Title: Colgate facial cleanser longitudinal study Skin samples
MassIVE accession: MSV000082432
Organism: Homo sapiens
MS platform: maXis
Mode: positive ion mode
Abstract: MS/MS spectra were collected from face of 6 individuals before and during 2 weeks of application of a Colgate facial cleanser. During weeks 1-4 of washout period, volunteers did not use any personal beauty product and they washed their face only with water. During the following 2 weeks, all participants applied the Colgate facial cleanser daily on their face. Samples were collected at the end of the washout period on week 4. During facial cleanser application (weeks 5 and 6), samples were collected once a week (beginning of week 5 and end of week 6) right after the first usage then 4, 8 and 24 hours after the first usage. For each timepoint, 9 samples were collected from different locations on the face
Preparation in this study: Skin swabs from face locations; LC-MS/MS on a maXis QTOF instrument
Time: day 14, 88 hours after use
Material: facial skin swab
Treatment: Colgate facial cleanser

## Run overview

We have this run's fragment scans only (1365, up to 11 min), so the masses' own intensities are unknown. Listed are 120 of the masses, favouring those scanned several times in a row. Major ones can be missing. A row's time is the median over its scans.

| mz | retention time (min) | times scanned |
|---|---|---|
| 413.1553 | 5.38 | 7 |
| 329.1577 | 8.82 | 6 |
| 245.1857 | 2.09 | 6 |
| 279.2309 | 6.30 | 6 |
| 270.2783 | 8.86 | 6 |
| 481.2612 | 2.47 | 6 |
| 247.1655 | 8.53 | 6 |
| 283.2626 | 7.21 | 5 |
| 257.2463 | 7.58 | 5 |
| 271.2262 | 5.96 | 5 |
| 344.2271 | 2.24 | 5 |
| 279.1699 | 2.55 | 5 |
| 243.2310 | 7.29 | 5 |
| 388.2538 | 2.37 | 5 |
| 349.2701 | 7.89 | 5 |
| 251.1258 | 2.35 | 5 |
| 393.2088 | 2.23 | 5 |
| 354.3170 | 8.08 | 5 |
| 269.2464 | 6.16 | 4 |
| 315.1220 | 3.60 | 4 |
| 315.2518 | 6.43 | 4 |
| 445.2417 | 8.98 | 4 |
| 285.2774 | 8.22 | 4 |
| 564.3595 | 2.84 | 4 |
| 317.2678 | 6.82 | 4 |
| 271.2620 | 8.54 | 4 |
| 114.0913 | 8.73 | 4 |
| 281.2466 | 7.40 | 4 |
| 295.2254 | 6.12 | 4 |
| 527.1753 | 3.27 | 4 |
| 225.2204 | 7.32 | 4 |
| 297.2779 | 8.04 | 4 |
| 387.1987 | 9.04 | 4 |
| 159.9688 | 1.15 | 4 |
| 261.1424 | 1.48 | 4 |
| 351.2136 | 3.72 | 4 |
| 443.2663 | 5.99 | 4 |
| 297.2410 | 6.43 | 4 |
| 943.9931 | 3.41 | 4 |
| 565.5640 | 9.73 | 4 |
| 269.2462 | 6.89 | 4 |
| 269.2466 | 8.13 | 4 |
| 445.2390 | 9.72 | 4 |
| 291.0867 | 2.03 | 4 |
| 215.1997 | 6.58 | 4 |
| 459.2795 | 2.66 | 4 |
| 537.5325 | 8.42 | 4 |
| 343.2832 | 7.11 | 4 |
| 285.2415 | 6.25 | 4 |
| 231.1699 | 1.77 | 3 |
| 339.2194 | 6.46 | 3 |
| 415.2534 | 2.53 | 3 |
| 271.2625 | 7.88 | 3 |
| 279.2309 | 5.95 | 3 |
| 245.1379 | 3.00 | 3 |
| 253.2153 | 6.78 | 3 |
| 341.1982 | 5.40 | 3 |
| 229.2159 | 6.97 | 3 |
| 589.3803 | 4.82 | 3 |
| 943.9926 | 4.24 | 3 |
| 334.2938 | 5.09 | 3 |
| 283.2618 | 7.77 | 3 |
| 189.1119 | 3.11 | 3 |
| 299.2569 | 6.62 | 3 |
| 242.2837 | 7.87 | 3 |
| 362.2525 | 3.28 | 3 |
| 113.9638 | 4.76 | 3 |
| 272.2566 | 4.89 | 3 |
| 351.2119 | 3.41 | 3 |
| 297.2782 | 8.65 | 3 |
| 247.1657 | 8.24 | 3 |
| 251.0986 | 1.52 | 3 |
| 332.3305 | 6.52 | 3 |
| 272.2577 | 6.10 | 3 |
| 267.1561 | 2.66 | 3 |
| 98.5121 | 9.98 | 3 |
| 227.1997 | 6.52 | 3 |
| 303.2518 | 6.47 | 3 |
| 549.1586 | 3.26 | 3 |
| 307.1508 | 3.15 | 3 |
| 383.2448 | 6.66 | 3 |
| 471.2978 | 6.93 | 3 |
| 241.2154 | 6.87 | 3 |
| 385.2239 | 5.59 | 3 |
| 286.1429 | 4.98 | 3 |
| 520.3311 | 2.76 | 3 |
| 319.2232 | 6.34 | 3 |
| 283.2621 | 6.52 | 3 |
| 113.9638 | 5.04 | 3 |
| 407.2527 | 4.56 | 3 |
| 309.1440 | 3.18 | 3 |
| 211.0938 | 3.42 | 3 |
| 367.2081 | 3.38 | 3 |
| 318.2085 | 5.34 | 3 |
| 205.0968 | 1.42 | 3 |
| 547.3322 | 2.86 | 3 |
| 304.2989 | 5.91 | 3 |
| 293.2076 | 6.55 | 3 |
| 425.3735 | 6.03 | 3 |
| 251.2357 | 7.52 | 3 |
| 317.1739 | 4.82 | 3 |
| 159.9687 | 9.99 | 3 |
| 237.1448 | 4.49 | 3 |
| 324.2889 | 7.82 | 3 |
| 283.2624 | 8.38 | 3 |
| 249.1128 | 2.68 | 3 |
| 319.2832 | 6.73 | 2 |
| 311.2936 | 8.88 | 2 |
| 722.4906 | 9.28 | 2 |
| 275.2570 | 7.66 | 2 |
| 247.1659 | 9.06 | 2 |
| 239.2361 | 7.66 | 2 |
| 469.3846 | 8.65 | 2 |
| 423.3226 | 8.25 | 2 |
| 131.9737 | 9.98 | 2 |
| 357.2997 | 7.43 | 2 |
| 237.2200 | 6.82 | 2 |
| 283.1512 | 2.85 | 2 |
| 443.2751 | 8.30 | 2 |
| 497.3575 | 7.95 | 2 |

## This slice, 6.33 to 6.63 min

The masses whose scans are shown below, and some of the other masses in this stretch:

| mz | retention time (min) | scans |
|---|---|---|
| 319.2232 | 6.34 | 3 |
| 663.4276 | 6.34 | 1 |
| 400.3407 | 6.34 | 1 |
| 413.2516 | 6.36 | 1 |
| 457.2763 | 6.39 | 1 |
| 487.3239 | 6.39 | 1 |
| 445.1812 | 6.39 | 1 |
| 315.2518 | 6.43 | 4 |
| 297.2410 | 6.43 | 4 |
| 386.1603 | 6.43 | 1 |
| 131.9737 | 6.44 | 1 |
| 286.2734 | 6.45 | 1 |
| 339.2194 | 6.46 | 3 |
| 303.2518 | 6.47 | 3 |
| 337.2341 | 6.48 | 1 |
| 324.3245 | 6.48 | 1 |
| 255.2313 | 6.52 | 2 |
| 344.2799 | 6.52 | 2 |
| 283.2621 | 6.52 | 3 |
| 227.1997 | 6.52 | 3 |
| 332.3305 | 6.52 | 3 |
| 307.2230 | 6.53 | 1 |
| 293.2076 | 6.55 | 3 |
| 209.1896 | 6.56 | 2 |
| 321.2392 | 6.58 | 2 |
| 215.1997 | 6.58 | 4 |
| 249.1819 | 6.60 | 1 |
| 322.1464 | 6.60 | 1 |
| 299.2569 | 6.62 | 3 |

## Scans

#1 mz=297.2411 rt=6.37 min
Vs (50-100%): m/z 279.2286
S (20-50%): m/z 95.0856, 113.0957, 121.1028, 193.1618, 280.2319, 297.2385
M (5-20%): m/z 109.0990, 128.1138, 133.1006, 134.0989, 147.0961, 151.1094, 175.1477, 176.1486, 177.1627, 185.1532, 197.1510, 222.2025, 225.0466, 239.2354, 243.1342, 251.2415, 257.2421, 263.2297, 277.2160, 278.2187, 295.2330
Ion formula C18H33O3+; adduct and structure open.

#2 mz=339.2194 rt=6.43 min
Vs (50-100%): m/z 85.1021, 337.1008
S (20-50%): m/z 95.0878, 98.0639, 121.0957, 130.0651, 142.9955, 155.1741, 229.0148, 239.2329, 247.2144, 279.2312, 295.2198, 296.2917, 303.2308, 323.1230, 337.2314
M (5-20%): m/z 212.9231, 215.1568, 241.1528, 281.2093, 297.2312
Tentative composition C16H35O5S+. A better scan would help confirm this. Some main peaks are unassigned, so the spectrum may be mixed.

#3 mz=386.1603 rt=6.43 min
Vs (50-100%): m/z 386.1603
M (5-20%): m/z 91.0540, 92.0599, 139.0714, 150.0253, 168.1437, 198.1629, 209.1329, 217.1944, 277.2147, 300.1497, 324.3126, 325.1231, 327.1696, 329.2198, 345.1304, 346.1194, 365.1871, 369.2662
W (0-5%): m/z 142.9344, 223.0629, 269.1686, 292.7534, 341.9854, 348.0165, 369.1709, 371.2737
Tentative composition C22H20N5O2+. A better scan would help confirm this.

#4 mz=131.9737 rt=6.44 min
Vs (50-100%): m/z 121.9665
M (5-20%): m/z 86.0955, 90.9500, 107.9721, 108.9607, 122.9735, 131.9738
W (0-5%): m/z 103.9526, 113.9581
Probably not a sample metabolite as such: iron adduct ion, FeC2H6NO2+. (p = 0.97)

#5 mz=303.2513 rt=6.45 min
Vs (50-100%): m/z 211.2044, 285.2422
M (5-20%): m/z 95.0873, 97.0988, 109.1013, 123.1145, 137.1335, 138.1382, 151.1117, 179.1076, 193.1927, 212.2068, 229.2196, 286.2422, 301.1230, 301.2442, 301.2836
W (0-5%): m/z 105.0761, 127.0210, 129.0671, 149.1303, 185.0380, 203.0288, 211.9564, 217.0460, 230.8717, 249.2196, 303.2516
A weak lead: MG 14:0, C17H34O4, [M+H]+. A better scan would help confirm this. (p = 0.53).
Peak formulas, by exact mass:
109.1013 C8H13+
137.1335 C10H17+
151.1117 C10H15O+
211.2044 C14H27O+
249.2196 C17H29O+
285.2422 C17H33O3+
303.2516 C17H35O4+ precursor

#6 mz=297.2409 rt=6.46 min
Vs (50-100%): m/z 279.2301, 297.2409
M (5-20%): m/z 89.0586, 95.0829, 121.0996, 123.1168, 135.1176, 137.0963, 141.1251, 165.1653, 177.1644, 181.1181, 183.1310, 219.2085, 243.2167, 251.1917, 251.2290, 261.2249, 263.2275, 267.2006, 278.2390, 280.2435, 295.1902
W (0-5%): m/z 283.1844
C18H33O3+; most likely C18H32O3 as [M+H]+. No structure assigned.

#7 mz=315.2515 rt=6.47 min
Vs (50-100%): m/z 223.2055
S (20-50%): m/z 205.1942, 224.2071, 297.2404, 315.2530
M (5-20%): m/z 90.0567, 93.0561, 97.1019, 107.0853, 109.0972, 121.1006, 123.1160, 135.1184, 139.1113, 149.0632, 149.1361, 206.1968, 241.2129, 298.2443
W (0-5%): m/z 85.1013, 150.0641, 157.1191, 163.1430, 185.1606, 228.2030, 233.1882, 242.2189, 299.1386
A weak lead: MG 15:1, C18H34O4, [M+H]+. A better scan would help confirm this. (p = 0.53).
Peak formulas, by exact mass:
97.1019 C7H13+
107.0853 C8H11+
121.1006 C9H13+
123.1160 C9H15+
139.1113 C9H15O+
205.1942 C15H25+
223.2055 C15H27O+
297.2404 C18H33O3+
315.2530 C18H35O4+ precursor

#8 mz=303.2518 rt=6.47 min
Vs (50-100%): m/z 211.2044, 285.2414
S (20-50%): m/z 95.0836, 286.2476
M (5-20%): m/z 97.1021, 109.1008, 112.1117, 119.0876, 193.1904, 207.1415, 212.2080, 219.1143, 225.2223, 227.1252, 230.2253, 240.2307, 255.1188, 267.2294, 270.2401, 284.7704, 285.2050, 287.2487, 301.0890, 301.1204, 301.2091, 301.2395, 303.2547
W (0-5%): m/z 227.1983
A weak lead: MG 14:0, C17H34O4, [M+H]+. A better scan would help confirm this. (p = 0.53).
Peak formulas, by exact mass:
97.1021 C7H13+
109.1008 C8H13+
211.2044 C14H27O+
225.2223 C15H29O+
227.1983 C14H27O2+
267.2294 C17H31O2+
285.2414 C17H33O3+
303.2547 C17H35O4+ precursor

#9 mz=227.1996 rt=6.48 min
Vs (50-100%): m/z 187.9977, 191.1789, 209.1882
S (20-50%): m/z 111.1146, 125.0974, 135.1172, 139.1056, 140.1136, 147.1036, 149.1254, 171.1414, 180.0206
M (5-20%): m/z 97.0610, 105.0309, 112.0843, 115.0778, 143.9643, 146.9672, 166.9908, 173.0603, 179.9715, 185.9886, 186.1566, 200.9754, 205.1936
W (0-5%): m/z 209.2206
C14H27O2+; most likely C14H26O2 as [M+H]+. No structure assigned. Some main peaks are unassigned, so the spectrum may be mixed.

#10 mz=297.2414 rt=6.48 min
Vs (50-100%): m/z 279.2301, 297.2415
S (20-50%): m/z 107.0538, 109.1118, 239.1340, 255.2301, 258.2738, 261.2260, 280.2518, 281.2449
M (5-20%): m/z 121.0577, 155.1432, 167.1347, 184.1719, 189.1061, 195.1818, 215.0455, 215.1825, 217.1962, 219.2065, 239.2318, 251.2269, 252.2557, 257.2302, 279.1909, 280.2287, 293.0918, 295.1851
C18H33O3+; most likely C18H32O3 as [M+H]+. No structure assigned. Some main peaks are unassigned, so the spectrum may be mixed.

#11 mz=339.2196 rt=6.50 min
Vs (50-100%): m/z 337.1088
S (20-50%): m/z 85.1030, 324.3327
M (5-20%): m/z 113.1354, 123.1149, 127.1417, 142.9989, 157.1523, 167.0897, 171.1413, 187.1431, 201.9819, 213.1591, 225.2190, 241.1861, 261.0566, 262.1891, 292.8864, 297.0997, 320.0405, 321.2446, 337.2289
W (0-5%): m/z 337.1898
Tentative composition C16H35O5S+. A better scan would help confirm this. Some main peaks are unassigned, so the spectrum may be mixed.

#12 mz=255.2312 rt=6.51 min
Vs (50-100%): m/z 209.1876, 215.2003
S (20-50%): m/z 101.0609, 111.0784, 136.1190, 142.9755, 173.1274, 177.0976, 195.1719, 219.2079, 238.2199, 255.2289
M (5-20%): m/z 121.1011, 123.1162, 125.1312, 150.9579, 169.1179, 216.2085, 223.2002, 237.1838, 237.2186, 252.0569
A weak lead: FA 16:1, C16H30O2, [M+H]+. Some main peaks are unassigned, so the spectrum may be mixed.

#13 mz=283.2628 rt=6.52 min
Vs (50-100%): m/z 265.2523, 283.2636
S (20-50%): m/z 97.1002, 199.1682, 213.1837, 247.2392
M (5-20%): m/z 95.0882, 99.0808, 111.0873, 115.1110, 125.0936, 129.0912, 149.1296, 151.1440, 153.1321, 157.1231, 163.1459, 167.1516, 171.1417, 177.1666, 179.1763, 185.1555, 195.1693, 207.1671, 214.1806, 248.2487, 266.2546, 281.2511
Ion formula C18H35O2+; adduct and structure open.

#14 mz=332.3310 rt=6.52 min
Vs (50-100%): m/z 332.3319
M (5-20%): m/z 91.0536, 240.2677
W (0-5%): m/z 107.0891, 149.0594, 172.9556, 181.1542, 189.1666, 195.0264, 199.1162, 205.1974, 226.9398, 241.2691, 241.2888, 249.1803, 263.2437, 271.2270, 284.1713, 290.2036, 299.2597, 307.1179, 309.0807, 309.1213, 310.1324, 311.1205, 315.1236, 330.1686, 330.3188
[M]+ of C23H42N; a weak lead is Benzyl-dimethyl-tetradecylammonium, CCCCCCCCCCCCCC[N+](C)(C)Cc1ccccc1 or something close to it. (p = 0.61). Class: Benzene and substituted derivatives.
Peak formulas, by exact mass:
91.0536 C7H7+
240.2677 C16H34N+
241.2888 C17H37+
332.3319 C23H42N+ precursor

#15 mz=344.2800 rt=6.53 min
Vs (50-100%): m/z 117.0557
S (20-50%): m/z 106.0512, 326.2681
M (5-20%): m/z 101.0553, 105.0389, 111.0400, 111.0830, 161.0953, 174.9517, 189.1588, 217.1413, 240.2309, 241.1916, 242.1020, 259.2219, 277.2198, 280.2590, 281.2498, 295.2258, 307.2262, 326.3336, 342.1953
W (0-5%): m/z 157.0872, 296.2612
Tentative composition C19H38NO4+.

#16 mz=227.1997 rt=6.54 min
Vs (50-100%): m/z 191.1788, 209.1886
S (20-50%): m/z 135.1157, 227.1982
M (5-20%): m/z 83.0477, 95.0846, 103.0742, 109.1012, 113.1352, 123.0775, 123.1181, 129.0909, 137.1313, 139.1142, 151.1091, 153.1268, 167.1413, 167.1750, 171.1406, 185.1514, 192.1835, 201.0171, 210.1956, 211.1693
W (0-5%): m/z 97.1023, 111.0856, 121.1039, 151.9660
C14H27O2+; most likely C14H26O2 as [M+H]+. No structure assigned. A better scan would help confirm this. (p = 0.89).
Peak formulas, by exact mass:
83.0477 C5H7O+
95.0846 C7H11+
97.1023 C7H13+
103.0742 C5H11O2+
109.1012 C8H13+
129.0909 C7H13O2+
137.1313 C10H17+
153.1268 C10H17O+
191.1788 C14H23+
209.1886 C14H25O+
211.1693 C13H23O2+
227.1982 C14H27O2+ precursor

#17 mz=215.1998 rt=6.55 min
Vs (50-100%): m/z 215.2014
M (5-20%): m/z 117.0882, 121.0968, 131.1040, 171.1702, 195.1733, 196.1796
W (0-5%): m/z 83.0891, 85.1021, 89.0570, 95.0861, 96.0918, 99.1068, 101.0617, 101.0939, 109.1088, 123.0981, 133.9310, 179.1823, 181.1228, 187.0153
C13H27O2+; most likely C13H26O2 as [M+H]+. No structure assigned.

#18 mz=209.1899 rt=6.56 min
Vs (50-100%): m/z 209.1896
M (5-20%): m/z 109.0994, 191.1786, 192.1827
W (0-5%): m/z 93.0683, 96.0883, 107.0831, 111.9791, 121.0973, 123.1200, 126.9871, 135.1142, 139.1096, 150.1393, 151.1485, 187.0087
Appears at about the same time as scan 9, and the two masses fit one molecule, C14H26O2, as [M+H]+ there and [M+H-H2O]+ here. So this ion is probably C14H25O+.

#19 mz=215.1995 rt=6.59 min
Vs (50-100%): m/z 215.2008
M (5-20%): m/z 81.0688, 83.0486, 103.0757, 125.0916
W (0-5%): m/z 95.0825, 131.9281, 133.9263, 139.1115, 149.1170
C13H27O2+; most likely C13H26O2 as [M+H]+. No structure assigned. (p = 0.74).
Chance of each structure for C13H26O2 [M+H]+:
Octyl valerate, CCCCCCCCOC(=O)CCCC (20%)
Methyl laurate, CCCCCCCCCCCC(=O)OC (11%)
Octyl isovalerate, CCCCCCCCOC(=O)CC(C)C (10%)
6-methylheptyl pentanoate, CCCCC(=O)OCCCCCC(C)C (9%)
Undecyl acetate, CCCCCCCCCCCOC(C)=O (8%)
other (42%)
Peak formulas, by exact mass:
81.0688 C6H9+
83.0486 C5H7O+
103.0757 C5H11O2+
215.2008 C13H27O2+ precursor

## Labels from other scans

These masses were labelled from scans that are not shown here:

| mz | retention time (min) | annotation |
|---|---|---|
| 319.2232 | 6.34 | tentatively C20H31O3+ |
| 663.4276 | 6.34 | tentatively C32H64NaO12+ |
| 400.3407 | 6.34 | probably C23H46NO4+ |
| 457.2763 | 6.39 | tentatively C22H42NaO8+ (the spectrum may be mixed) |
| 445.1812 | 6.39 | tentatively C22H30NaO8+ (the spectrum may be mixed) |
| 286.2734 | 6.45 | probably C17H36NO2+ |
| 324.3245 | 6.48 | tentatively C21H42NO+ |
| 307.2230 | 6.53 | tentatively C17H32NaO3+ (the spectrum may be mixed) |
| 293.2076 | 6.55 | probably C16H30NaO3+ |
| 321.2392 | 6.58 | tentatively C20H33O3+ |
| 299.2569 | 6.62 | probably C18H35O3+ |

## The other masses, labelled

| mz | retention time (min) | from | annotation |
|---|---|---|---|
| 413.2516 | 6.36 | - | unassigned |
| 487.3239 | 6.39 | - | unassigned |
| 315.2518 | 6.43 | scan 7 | tentatively MG 15:1, C18H34O4 [M+H]+ |
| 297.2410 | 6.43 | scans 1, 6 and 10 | probably C18H32O3 [M+H]+ |
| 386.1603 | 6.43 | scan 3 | tentatively C22H20N5O2+ |
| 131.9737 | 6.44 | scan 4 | probably an iron adduct ion |
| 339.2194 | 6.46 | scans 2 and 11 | tentatively C16H35O5S+ (the spectrum may be mixed) |
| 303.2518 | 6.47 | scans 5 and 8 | tentatively MG 14:0, C17H34O4 [M+H]+ |
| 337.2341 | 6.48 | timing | probably [M+Na]+ of the molecule that gives 315.2518 (tentatively MG 15:1) |
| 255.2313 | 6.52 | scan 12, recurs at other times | tentatively FA 16:1, C16H30O2 [M+H]+ (the spectrum may be mixed) (perhaps background, or a peak's tail) |
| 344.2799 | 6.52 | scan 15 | tentatively C19H38NO4+ |
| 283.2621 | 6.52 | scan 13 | probably C18H35O2+ |
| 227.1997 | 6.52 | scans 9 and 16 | probably C14H26O2 [M+H]+ (the spectrum may be mixed) |
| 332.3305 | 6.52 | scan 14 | tentatively Benzyl-dimethyl-tetradecylammonium or an isomer, C23H42N [M]+, usually a lab contaminant |
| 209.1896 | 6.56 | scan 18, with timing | probably [M+H-H2O]+ of the molecule that gives 227.1997 (C14H26O2) |
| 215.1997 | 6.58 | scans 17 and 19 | probably C13H26O2 [M+H]+ |
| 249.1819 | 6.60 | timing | probably [M+Na]+ of the molecule that gives 227.1997 (C14H26O2) |
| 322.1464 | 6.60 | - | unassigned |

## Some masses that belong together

- At 6.43 min, 2 masses probably come from one molecule, tentatively MG 15:1 (C18H34O4): 315.2518 [M+H]+ and 337.2341 [M+Na]+.
- At 6.52 min, 3 masses probably come from one molecule, C14H26O2: 227.1997 [M+H]+, 249.1819 [M+Na]+ and 209.1896 [M+H-H2O]+.